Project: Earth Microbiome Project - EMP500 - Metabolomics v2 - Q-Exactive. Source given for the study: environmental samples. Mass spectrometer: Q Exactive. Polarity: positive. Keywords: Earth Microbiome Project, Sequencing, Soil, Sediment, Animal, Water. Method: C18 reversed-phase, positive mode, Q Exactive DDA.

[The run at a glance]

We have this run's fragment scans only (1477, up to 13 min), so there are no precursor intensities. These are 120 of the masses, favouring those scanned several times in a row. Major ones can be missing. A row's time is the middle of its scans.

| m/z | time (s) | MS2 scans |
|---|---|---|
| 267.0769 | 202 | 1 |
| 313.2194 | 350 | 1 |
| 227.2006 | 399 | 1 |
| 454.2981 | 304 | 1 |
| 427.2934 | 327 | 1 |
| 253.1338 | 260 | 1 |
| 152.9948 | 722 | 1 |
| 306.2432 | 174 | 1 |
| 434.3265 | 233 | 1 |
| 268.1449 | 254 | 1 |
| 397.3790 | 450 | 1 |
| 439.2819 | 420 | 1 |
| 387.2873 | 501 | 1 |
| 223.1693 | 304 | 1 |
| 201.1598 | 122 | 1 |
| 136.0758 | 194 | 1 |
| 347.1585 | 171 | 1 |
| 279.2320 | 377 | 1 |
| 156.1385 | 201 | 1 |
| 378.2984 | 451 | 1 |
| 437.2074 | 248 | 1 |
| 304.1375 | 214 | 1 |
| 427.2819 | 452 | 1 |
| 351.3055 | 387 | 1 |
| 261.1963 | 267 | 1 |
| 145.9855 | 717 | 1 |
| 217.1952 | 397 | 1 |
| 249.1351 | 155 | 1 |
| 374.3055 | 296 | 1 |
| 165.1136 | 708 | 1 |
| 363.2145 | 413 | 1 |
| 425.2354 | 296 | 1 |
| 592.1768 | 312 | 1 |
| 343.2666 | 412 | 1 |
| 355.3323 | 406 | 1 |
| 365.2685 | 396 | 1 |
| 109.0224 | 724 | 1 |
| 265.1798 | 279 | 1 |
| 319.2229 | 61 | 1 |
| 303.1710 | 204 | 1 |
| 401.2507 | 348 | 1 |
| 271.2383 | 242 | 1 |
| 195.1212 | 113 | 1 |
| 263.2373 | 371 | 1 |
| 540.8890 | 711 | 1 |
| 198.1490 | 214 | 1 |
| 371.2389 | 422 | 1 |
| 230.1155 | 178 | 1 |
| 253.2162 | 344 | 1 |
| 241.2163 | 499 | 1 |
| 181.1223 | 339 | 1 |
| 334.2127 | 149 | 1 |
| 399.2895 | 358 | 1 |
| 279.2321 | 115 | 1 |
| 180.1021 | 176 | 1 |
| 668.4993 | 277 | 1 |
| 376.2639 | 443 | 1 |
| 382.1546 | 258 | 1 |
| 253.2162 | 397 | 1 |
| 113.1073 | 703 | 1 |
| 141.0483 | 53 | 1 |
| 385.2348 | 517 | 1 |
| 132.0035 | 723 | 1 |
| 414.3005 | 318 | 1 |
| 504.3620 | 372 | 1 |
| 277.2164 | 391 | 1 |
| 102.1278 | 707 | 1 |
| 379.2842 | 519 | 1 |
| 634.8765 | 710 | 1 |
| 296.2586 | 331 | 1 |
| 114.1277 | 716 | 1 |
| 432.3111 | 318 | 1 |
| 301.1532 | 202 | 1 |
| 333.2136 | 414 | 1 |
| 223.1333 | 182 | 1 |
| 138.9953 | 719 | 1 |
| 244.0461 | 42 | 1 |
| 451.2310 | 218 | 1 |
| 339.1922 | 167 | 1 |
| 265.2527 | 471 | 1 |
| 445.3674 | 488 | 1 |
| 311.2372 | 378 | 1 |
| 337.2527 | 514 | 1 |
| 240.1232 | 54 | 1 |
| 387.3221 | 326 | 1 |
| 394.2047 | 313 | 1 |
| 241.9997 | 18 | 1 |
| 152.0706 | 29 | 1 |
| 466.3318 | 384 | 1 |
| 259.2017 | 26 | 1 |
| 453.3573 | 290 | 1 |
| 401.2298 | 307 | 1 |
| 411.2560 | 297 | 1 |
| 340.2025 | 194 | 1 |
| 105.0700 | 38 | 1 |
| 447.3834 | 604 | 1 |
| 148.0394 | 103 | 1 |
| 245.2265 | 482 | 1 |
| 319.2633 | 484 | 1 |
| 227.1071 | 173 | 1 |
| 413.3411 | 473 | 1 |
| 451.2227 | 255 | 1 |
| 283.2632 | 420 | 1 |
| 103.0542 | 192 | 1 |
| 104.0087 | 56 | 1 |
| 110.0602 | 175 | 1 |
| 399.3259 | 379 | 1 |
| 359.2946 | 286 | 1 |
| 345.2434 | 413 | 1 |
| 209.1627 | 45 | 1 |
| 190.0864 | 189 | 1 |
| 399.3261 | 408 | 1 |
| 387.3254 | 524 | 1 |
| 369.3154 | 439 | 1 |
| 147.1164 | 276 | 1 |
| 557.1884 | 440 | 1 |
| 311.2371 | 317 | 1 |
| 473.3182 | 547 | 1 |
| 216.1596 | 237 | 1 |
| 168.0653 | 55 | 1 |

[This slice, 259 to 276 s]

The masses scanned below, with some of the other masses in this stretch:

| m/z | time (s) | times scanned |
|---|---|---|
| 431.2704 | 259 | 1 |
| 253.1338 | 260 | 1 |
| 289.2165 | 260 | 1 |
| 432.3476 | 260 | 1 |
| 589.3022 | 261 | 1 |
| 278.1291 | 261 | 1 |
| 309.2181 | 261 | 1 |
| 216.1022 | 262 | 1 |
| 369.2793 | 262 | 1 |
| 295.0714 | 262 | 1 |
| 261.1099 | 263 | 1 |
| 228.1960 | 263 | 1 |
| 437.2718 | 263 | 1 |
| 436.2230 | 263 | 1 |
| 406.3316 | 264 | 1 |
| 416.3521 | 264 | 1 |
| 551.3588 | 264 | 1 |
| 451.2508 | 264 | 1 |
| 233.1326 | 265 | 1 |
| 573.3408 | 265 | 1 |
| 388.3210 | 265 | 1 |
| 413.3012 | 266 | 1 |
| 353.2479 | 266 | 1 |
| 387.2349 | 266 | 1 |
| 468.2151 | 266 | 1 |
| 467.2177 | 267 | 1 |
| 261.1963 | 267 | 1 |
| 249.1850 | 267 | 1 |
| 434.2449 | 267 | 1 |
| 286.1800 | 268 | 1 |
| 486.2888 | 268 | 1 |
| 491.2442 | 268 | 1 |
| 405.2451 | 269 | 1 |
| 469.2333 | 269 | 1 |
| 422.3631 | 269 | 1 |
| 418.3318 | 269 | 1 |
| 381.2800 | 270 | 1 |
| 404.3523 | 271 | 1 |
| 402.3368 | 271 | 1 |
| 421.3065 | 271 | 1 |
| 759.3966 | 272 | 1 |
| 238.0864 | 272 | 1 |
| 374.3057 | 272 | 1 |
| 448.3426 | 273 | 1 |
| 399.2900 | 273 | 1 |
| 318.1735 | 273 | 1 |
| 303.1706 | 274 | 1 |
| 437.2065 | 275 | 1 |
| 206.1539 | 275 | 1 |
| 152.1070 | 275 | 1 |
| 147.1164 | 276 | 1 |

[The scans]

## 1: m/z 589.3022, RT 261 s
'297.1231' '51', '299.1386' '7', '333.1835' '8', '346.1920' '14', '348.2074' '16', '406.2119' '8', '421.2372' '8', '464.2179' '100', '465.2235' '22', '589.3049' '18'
Likely formula C33H40N4O6 ([M+H]+, ion C33H41N4O6+). Class: Tetrapyrroles and derivatives.
Peak formulas, by exact mass: 589.3049 C33H41N4O6+ (precursor); 464.2179 C26H30N3O5+; 421.2372 C27H33O4+; 406.2119 C24H28N3O3+; 348.2074 C22H26N3O+; 346.1920 C22H24N3O+; 299.1386 C17H19N2O3+; 297.1231 C17H17N2O3+

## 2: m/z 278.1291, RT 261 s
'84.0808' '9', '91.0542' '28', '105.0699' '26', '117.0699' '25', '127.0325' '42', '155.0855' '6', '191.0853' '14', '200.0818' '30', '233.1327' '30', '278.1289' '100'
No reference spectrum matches. No formula scored well. Losses from the precursor: C6H6 to 200.0818. By mass alone: 155.0855 C12H11+, 117.0699 C9H9+, 105.0699 C8H9+, 91.0542 C7H7+, 84.0808 C5H10N+. Possible markers: 91.0542 (benzyl or tropylium), 84.0808 (lysine or pipecolate immonium).

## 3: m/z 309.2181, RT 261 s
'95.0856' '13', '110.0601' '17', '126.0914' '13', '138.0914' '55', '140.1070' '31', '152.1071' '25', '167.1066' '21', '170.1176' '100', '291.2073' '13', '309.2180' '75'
The ion is C17H29N2O3+.
Peak formulas, by exact mass: 309.2180 C17H29N2O3+ (precursor); 291.2073 C17H27N2O2+ (loss of H2O); 170.1176 C9H16NO2+; 167.1066 C10H15O2+; 152.1071 C9H14NO+; 140.1070 C8H14NO+; 138.0914 C8H12NO+; 126.0914 C7H12NO+; 110.0601 C6H8NO+; 95.0856 C7H11+

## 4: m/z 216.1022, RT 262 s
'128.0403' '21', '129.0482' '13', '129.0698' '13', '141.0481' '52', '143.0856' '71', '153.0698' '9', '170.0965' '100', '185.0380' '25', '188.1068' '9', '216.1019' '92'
Likely formula C13H13NO2 ([M+H]+, ion C13H14NO2+).
Peak formulas, by exact mass: 216.1019 C13H14NO2+ (precursor); 188.1068 C12H14NO+ (loss of CO); 170.0965 C12H12N+ (loss of CH2O2); 153.0698 C12H9+ (loss of CH5NO2); 143.0856 C11H11+ (loss of C2H3NO2); 129.0698 C10H9+ (loss of C3H5NO2)

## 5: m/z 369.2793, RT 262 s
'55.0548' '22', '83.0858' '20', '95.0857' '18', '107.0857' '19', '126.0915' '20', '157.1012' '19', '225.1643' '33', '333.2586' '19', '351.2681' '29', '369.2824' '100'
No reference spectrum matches. No formula scored well. Losses from the precursor: H2O to 351.2681, 2 H2O to 333.2586. By mass alone: 157.1012 C12H13+, 126.0915 C7H12NO+, 107.0857 C8H11+, 95.0857 C7H11+, 83.0858 C6H11+, 55.0548 C4H7+.

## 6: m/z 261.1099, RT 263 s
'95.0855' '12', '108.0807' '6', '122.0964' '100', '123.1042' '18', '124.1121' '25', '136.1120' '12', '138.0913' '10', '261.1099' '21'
Best ion formula, uncertain: C13H18NaO4+. This scan alone may not settle the call. Some main peaks are unassigned, so the spectrum may be mixed.

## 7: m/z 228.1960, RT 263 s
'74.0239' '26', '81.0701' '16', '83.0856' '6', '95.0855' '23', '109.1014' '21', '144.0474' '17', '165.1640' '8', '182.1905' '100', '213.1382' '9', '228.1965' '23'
Likely formula C13H25NO2 ([M+H]+, ion C13H26NO2+). Class: Carboxylic acids and derivatives.
Possible structures for C13H25NO2 [M+H]+ (probability): 2-aminotridec-12-enoic acid, C=CCCCCCCCCCC(N)C(=O)O (22%); something else (78%)
Peak formulas, by exact mass: 228.1965 C13H26NO2+ (precursor); 182.1905 C12H24N+ (loss of CH2O2); 165.1640 C12H21+ (loss of CH5NO2); 109.1014 C8H13+; 95.0855 C7H11+; 83.0856 C6H11+; 81.0701 C6H9+; 74.0239 C2H4NO2+

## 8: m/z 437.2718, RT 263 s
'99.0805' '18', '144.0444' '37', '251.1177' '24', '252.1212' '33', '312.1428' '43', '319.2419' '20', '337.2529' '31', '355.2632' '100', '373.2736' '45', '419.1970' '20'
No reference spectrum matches. No formula scored well. By mass alone: 99.0805 C6H11O+.

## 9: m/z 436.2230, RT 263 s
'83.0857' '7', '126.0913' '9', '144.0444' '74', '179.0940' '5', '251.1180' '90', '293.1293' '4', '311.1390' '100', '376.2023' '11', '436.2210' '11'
The ion is C25H30N3O4+.
Peak formulas, by exact mass: 436.2210 C25H30N3O4+ (precursor); 376.2023 C23H26N3O2+ (loss of C2H4O2); 311.1390 C18H19N2O3+; 293.1293 C18H17N2O2+; 251.1180 C16H15N2O+; 144.0444 C9H6NO+; 126.0913 C7H12NO+; 83.0857 C6H11+

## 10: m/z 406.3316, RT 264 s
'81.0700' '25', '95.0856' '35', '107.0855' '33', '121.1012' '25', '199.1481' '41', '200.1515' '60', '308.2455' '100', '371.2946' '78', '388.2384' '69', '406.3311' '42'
The ion is C25H44NO3+.
Peak formulas, by exact mass: 406.3311 C25H44NO3+ (precursor); 371.2946 C25H39O2+ (loss of H2O + NH3); 199.1481 C15H19+; 107.0855 C8H11+; 95.0856 C7H11+; 81.0700 C6H9+

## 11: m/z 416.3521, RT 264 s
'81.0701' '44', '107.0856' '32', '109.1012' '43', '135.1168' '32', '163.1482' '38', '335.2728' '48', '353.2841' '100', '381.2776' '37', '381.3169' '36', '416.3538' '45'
The ion is C27H46NO2+. Class: Steroids and steroid derivatives.
Peak formulas, by exact mass: 416.3538 C27H46NO2+ (precursor); 353.2841 C25H37O+; 335.2728 C25H35+; 163.1482 C12H19+; 109.1012 C8H13+; 107.0856 C8H11+; 81.0701 C6H9+

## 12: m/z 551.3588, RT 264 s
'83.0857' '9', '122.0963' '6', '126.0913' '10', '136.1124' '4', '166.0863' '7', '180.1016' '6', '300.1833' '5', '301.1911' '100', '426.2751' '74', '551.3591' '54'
Best ion formula, uncertain: C32H47N4O4+.
Peak formulas, by exact mass: 551.3591 C32H47N4O4+ (precursor); 426.2751 C25H36N3O3+; 301.1911 C18H25N2O2+; 180.1016 C10H14NO2+; 166.0863 C9H12NO2+; 136.1124 C9H14N+; 126.0913 C7H12NO+; 122.0963 C8H12N+; 83.0857 C6H11+

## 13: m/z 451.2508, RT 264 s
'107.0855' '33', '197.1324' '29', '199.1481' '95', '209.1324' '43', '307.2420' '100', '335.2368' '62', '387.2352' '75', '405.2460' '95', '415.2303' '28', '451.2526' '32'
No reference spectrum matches. Tentative formulas, best first: C25H39O5S+ 0.69. If right, neutral C25H38O5S, [M+H]+. If C25H39O5S+: peaks explained: 415.2303 C25H35O3S+, 405.2460 C24H37O3S+, 387.2352 C24H35O2S+, 335.2368 C24H31O+, 307.2420 C23H31+, 209.1324 C16H17+, 199.1481 C15H19+, 197.1324 C15H17+, 107.0855 C8H11+. Losses from the precursor: 2 H2O to 415.2303, CH2O2 to 405.2460, CH2O2 + H2O to 387.2352.

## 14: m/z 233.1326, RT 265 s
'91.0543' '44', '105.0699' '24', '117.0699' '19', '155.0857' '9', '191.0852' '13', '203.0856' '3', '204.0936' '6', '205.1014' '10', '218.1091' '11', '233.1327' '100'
The ion is C18H17+.
Peak formulas, by exact mass: 233.1327 C18H17+ (precursor); 218.1091 C17H14+•; 205.1014 C16H13+ (loss of C2H4); 204.0936 C16H12+•; 203.0856 C16H11+ (loss of C2H6); 191.0852 C15H11+ (loss of C3H6); 155.0857 C12H11+ (loss of C6H6); 117.0699 C9H9+; 105.0699 C8H9+; 91.0543 C7H7+

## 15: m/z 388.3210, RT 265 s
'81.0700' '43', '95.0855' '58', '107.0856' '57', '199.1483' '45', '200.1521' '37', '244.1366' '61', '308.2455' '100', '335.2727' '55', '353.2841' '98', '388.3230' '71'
Best ion formula, uncertain: C25H42NO2+.
Peak formulas, by exact mass: 388.3230 C25H42NO2+ (precursor); 353.2841 C25H37O+ (loss of H2O + NH3); 335.2727 C25H35+ (loss of 2 H2O + NH3); 199.1483 C15H19+; 107.0856 C8H11+; 95.0855 C7H11+; 81.0700 C6H9+

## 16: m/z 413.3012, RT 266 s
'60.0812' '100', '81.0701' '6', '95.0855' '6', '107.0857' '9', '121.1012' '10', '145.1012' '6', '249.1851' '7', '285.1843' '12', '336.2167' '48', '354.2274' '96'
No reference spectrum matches. Tentative formulas, best first: C22H41N2O5+ 0.77. If right, neutral C22H40N2O5, [M+H]+. If C22H41N2O5+: peaks explained: 354.2274 C19H32NO5+, 336.2167 C19H30NO4+, 285.1843 C19H25O2+, 249.1851 C16H25O2+, 145.1012 C11H13+, 107.0857 C8H11+, 95.0855 C7H11+, 81.0701 C6H9+, 60.0812 C3H10N+. Losses from the precursor: C3H9N to 354.2274.

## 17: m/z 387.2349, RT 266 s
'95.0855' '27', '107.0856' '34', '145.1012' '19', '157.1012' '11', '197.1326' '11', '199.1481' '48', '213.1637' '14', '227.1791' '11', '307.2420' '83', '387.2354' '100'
Best ion formula, uncertain: C21H33F2O4+. This ion alone may not settle the call.
Peak formulas, by exact mass: 387.2354 C21H33F2O4+ (precursor); 199.1481 C15H19+; 197.1326 C15H17+; 157.1012 C12H13+; 145.1012 C11H13+; 107.0856 C8H11+; 95.0855 C7H11+

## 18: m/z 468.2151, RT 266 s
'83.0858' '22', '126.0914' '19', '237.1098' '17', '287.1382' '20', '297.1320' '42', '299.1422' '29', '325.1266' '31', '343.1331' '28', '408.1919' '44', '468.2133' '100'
Best ion formula, uncertain: C25H30N3O6+. This scan alone may not settle the call.
Peak formulas, by exact mass: 468.2133 C25H30N3O6+ (precursor); 408.1919 C23H26N3O4+ (loss of C2H4O2); 343.1331 C23H19O3+; 325.1266 C14H19N3O6+•; 299.1422 C20H17N3+•; 297.1320 C13H19N3O5+•; 287.1382 C16H19N2O3+; 126.0914 C7H12NO+; 83.0858 C6H11+

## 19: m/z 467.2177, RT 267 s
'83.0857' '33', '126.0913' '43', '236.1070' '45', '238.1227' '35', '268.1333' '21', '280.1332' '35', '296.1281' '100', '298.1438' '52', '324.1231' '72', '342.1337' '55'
The ion is C26H31N2O6+.
Peak formulas, by exact mass: 342.1337 C19H20NO5+; 324.1231 C19H18NO4+; 298.1438 C18H20NO3+; 296.1281 C18H18NO3+; 280.1332 C18H18NO2+; 268.1333 C17H18NO2+; 238.1227 C16H16NO+; 236.1070 C16H14NO+; 126.0913 C7H12NO+; 83.0857 C6H11+

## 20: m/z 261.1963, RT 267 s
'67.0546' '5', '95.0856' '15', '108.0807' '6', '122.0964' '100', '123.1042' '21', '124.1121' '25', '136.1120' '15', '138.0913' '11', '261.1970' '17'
The ion is C16H25N2O+.
Peak formulas, by exact mass: 261.1970 C16H25N2O+ (precursor); 138.0913 C8H12NO+; 136.1120 C9H14N+; 124.1121 C8H14N+; 122.0964 C8H12N+; 108.0807 C7H10N+; 95.0856 C7H11+; 67.0546 C5H7+

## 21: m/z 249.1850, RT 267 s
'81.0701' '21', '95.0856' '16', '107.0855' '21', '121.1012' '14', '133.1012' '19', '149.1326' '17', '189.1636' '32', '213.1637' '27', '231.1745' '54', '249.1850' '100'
The ion is C16H25O2+.
Peak formulas, by exact mass: 249.1850 C16H25O2+ (precursor); 231.1745 C16H23O+ (loss of H2O); 213.1637 C16H21+ (loss of 2 H2O); 189.1636 C14H21+ (loss of C2H4O2); 149.1326 C11H17+; 107.0855 C8H11+; 95.0856 C7H11+; 81.0701 C6H9+

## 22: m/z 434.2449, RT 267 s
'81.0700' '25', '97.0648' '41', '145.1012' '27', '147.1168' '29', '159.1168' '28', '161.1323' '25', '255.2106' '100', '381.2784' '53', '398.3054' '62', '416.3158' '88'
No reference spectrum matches. No formula scored well. By mass alone: 161.1323 C12H17+, 159.1168 C12H15+, 145.1012 C11H13+, 97.0648 C6H9O+, 81.0700 C6H9+.

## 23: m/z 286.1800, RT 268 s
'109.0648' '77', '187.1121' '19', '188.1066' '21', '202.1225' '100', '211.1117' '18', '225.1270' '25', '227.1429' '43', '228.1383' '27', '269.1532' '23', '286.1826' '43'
Best ion formula, uncertain: C18H24NO2+.
Peak formulas, by exact mass: 286.1826 C18H24NO2+ (precursor); 269.1532 C18H21O2+ (loss of NH3); 228.1383 C15H18NO+ (loss of C3H6O); 227.1429 C16H19O+ (loss of C2H5NO); 225.1270 C16H17O+ (loss of C2H7NO); 211.1117 C15H15O+ (loss of C3H9NO); 202.1225 C13H16NO+ (loss of C5H8O); 188.1066 C12H14NO+ (loss of C6H10O); 187.1121 C13H15O+ (loss of C5H9NO); 109.0648 C7H9O+

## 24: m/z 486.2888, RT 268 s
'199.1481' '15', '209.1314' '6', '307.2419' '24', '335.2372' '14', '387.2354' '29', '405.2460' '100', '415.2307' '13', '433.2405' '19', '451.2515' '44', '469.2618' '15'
The ion is C25H44NO6S+. Class: Steroids and steroid derivatives.
Peak formulas, by exact mass: 469.2618 C25H41O6S+ (loss of NH3); 451.2515 C25H39O5S+ (loss of H2O + NH3); 433.2405 C25H37O4S+ (loss of 2 H2O + NH3); 415.2307 C25H35O3S+; 405.2460 C24H37O3S+; 387.2354 C24H35O2S+; 335.2372 C24H31O+; 307.2419 C23H31+; 199.1481 C15H19+

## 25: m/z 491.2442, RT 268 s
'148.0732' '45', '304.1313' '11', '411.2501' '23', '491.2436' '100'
Likely formula C25H40O6S ([M+Na]+, ion C25H40NaO6S+). This ion alone may not settle the call.
Peak formulas, by exact mass: 491.2436 C25H40NaO6S+ (precursor); 411.2501 C24H36NaO4+ (loss of CH4O2S)

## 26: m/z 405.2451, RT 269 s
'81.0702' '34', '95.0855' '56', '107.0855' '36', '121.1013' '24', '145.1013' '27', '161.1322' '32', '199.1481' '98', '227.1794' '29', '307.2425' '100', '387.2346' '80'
Likely formula C21H34F2O5 ([M+H]+, ion C21H35F2O5+). This scan alone may not settle the call.
Possible structures for C21H34F2O5 [M+H]+ (probability): cobiprostone, CCC(C)CC(F)(F)C1(O)CCC2C(CC(=O)C2CCCCCCC(=O)O)O1 (29%); something else (71%)
Peak formulas, by exact mass: 387.2346 C21H33F2O4+ (loss of H2O); 307.2425 C20H32FO+ (loss of CH3FO4); 199.1481 C15H19+; 161.1322 C12H17+; 145.1013 C11H13+; 107.0855 C8H11+; 95.0855 C7H11+; 81.0702 C6H9+

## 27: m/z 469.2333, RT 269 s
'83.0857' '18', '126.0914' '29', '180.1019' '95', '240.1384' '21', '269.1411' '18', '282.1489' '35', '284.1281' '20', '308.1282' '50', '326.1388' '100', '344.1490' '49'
Best ion formula, uncertain: C26H33N2O6+.
Peak formulas, by exact mass: 344.1490 C19H22NO5+; 326.1388 C19H20NO4+; 308.1282 C19H18NO3+; 284.1281 C17H18NO3+; 282.1489 C18H20NO2+; 269.1411 C17H19NO2+•; 240.1384 C16H18NO+; 180.1019 C10H14NO2+; 126.0914 C7H12NO+; 83.0857 C6H11+

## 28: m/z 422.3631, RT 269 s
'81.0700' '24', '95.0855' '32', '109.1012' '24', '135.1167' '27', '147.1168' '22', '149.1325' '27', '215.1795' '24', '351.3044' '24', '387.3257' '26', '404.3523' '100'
The ion is C26H48NO3+. Class: Steroids and steroid derivatives.
Peak formulas, by exact mass: 404.3523 C26H46NO2+ (loss of H2O); 387.3257 C26H43O2+ (loss of H2O + NH3); 351.3044 C26H39+; 215.1795 C16H23+; 149.1325 C11H17+; 109.1012 C8H13+; 95.0855 C7H11+; 81.0700 C6H9+

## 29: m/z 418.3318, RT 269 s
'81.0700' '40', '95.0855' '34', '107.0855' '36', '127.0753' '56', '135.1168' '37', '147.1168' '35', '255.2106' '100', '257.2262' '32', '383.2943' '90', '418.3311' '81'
The ion is C26H44NO3+.
Peak formulas, by exact mass: 418.3311 C26H44NO3+ (precursor); 383.2943 C26H39O2+ (loss of H2O + NH3); 257.2262 C19H29+; 255.2106 C19H27+; 127.0753 C7H11O2+; 107.0855 C8H11+; 95.0855 C7H11+; 81.0700 C6H9+

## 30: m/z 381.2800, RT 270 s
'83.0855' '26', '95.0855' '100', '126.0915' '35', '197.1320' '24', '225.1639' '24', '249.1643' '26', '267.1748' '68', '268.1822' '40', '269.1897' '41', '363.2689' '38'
Best ion formula, uncertain: C26H37O2+. This scan alone may not settle the call.
Peak formulas, by exact mass: 363.2689 C26H35O+ (loss of H2O); 269.1897 C19H25O+; 268.1822 C19H24O+•; 267.1748 C19H23O+; 249.1643 C19H21+; 225.1639 C17H21+; 197.1320 C15H17+; 95.0855 C7H11+; 83.0855 C6H11+

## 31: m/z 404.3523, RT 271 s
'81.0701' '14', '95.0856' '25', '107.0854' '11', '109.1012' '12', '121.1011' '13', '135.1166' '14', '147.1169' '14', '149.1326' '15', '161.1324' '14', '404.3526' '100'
The ion is C26H46NO2+. Class: Steroids and steroid derivatives.
Peak formulas, by exact mass: 404.3526 C26H46NO2+ (precursor); 161.1324 C12H17+; 149.1326 C11H17+; 109.1012 C8H13+; 107.0854 C8H11+; 95.0856 C7H11+; 81.0701 C6H9+

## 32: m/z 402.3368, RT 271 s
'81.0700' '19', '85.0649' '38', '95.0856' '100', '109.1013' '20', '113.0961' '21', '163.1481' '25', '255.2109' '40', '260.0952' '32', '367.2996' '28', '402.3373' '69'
The ion is C26H44NO2+.
Peak formulas, by exact mass: 402.3373 C26H44NO2+ (precursor); 367.2996 C26H39O+ (loss of H2O + NH3); 255.2109 C19H27+; 163.1481 C12H19+; 113.0961 C7H13O+; 109.1013 C8H13+; 95.0856 C7H11+; 85.0649 C5H9O+; 81.0700 C6H9+

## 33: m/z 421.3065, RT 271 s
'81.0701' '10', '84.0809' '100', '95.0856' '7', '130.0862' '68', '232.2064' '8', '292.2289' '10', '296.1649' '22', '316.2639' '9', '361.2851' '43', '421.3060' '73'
Best ion formula, uncertain: C24H41N2O4+.
Peak formulas, by exact mass: 421.3060 C24H41N2O4+ (precursor); 361.2851 C22H37N2O2+ (loss of C2H4O2); 316.2639 C21H34NO+; 232.2064 C16H26N+; 130.0862 C6H12NO2+; 95.0856 C7H11+; 84.0809 C5H10N+; 81.0701 C6H9+

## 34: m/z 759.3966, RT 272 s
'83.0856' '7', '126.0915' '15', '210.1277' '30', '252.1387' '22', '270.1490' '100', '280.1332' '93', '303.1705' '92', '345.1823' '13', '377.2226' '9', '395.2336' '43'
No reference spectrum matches. No formula scored well. By mass alone: 126.0915 C7H12NO+, 83.0856 C6H11+.

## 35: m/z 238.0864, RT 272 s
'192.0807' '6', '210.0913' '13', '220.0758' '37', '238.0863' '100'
Likely formula C15H11NO2 ([M+H]+, ion C15H12NO2+).
Possible structures for C15H11NO2 [M+H]+ (probability): 3-[(2-hydroxyphenyl)methylidene]-1H-indol-2-one, O=C1Nc2ccccc2C1=Cc1ccccc1O (10%); 3-[(4-hydroxyphenyl)methylidene]-1H-indol-2-one, O=C1Nc2ccccc2C1=Cc1ccc(O)cc1 (7%); 2-[(2-hydroxyphenyl)methylidene]-1H-indol-3-one, O=C1C(=Cc2ccccc2O)Nc2ccccc21 (4%); something else (79%)
Peak formulas, by exact mass: 238.0863 C15H12NO2+ (precursor); 220.0758 C15H10NO+ (loss of H2O); 210.0913 C14H12NO+ (loss of CO); 192.0807 C14H10N+ (loss of CH2O2)

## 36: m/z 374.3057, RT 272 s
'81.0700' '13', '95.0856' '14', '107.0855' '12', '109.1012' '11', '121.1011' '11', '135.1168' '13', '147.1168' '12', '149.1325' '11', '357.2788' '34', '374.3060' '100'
The ion is C24H40NO2+. Class: Steroids and steroid derivatives.
Peak formulas, by exact mass: 374.3060 C24H40NO2+ (precursor); 357.2788 C24H37O2+ (loss of NH3); 149.1325 C11H17+; 109.1012 C8H13+; 107.0855 C8H11+; 95.0856 C7H11+; 81.0700 C6H9+

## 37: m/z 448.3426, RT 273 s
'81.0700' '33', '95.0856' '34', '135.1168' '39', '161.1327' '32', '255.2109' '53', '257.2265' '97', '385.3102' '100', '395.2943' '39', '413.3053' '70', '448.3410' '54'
The ion is C27H46NO4+.
Peak formulas, by exact mass: 448.3410 C27H46NO4+ (precursor); 413.3053 C27H41O3+ (loss of H2O + NH3); 395.2943 C27H39O2+ (loss of 2 H2O + NH3); 385.3102 C26H41O2+ (loss of CH5NO2); 257.2265 C19H29+; 255.2109 C19H27+; 161.1327 C12H17+; 95.0856 C7H11+; 81.0700 C6H9+

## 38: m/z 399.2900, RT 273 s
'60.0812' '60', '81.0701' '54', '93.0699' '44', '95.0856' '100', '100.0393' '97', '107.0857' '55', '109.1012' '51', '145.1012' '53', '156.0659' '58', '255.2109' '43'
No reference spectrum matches. No formula scored well. By mass alone: 156.0659 C7H10NO3+, 145.1012 C11H13+, 109.1012 C8H13+, 107.0857 C8H11+, 100.0393 C4H6NO2+, 95.0856 C7H11+, 93.0699 C7H9+, 81.0701 C6H9+, 60.0812 C3H10N+.

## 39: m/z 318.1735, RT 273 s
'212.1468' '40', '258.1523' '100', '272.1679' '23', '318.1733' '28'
Likely formula C15H27NO4S ([M+H]+, ion C15H28NO4S+). Class: Carboxylic acids and derivatives.
Peak formulas, by exact mass: 318.1733 C15H28NO4S+ (precursor); 272.1679 C14H26NO2S+ (loss of CH2O2); 258.1523 C13H24NO2S+ (loss of C2H4O2); 212.1468 C12H22NS+

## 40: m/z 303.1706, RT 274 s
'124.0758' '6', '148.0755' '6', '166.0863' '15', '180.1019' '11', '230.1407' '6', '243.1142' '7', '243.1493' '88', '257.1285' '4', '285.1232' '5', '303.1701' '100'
The ion is C17H23N2O3+. Class: Tetrapyrroles and derivatives.
Peak formulas, by exact mass: 303.1701 C17H23N2O3+ (precursor); 257.1285 C15H17N2O2+ (loss of C2H6O); 243.1493 C15H19N2O+ (loss of C2H4O2); 180.1019 C10H14NO2+; 166.0863 C9H12NO2+; 148.0755 C9H10NO+; 124.0758 C7H10NO+

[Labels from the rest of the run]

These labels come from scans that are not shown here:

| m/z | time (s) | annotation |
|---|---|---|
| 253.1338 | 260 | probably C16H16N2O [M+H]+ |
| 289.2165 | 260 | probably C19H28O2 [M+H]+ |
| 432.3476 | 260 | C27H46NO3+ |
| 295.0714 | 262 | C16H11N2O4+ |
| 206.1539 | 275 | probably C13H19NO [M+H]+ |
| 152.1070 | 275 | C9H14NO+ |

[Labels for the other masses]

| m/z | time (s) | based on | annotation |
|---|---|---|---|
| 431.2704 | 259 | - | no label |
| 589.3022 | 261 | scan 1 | probably C33H40N4O6 [M+H]+ |
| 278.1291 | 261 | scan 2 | no label |
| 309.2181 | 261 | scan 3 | C17H29N2O3+ |
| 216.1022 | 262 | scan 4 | probably C13H13NO2 [M+H]+ |
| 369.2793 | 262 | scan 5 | no label |
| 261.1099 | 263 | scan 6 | tentatively C13H18NaO4+ (the spectrum may be mixed) |
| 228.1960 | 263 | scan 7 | probably C13H25NO2 [M+H]+ |
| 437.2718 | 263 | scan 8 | no label |
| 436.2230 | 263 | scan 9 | C25H30N3O4+ |
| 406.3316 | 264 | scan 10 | C25H44NO3+ |
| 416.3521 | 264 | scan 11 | C27H46NO2+ |
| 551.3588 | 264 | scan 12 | tentatively C32H47N4O4+ |
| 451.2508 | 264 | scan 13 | no label |
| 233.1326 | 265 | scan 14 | C18H17+ |
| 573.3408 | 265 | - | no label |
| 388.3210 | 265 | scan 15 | tentatively C25H42NO2+ |
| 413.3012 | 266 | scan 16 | no label |
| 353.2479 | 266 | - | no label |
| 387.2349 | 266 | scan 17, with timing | probably [M+H-H2O]+ of the molecule that gives 405.2451 (C21H34F2O5) |
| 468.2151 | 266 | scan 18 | tentatively C25H30N3O6+ |
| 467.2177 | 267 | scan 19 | C26H31N2O6+ |
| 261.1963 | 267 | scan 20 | C16H25N2O+ |
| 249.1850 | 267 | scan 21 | C16H25O2+ |
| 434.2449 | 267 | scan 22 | no label |
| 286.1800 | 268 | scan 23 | tentatively C18H24NO2+ |
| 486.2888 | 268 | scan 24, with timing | probably [M+NH4]+ of the molecule that gives 491.2442 (C25H40O6S) |
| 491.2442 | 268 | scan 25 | probably C25H40O6S [M+Na]+ |
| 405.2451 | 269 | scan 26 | probably C21H34F2O5 [M+H]+ |
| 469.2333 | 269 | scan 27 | tentatively C26H33N2O6+ |
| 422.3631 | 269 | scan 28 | C26H48NO3+ |
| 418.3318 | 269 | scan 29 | C26H44NO3+ |
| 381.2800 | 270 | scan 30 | tentatively C26H37O2+ |
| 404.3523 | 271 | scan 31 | C26H46NO2+ |
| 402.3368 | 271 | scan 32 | C26H44NO2+ |
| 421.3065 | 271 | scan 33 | tentatively C24H41N2O4+ |
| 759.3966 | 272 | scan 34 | no label |
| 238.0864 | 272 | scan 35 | probably C15H11NO2 [M+H]+ |
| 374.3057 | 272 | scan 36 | C24H40NO2+ |
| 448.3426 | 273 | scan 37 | C27H46NO4+ |
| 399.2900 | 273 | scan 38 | no label |
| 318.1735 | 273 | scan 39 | probably C15H27NO4S [M+H]+ |
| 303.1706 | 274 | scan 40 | C17H23N2O3+ |
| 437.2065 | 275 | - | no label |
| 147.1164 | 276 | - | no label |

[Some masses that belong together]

- At 268 s, 2 masses probably come from one molecule, C25H40O6S: 491.2442 [M+Na]+ and 486.2888 [M+NH4]+.
- At 269 s, 2 masses probably come from one molecule, C21H34F2O5: 405.2451 [M+H]+ and 387.2349 [M+H-H2O]+.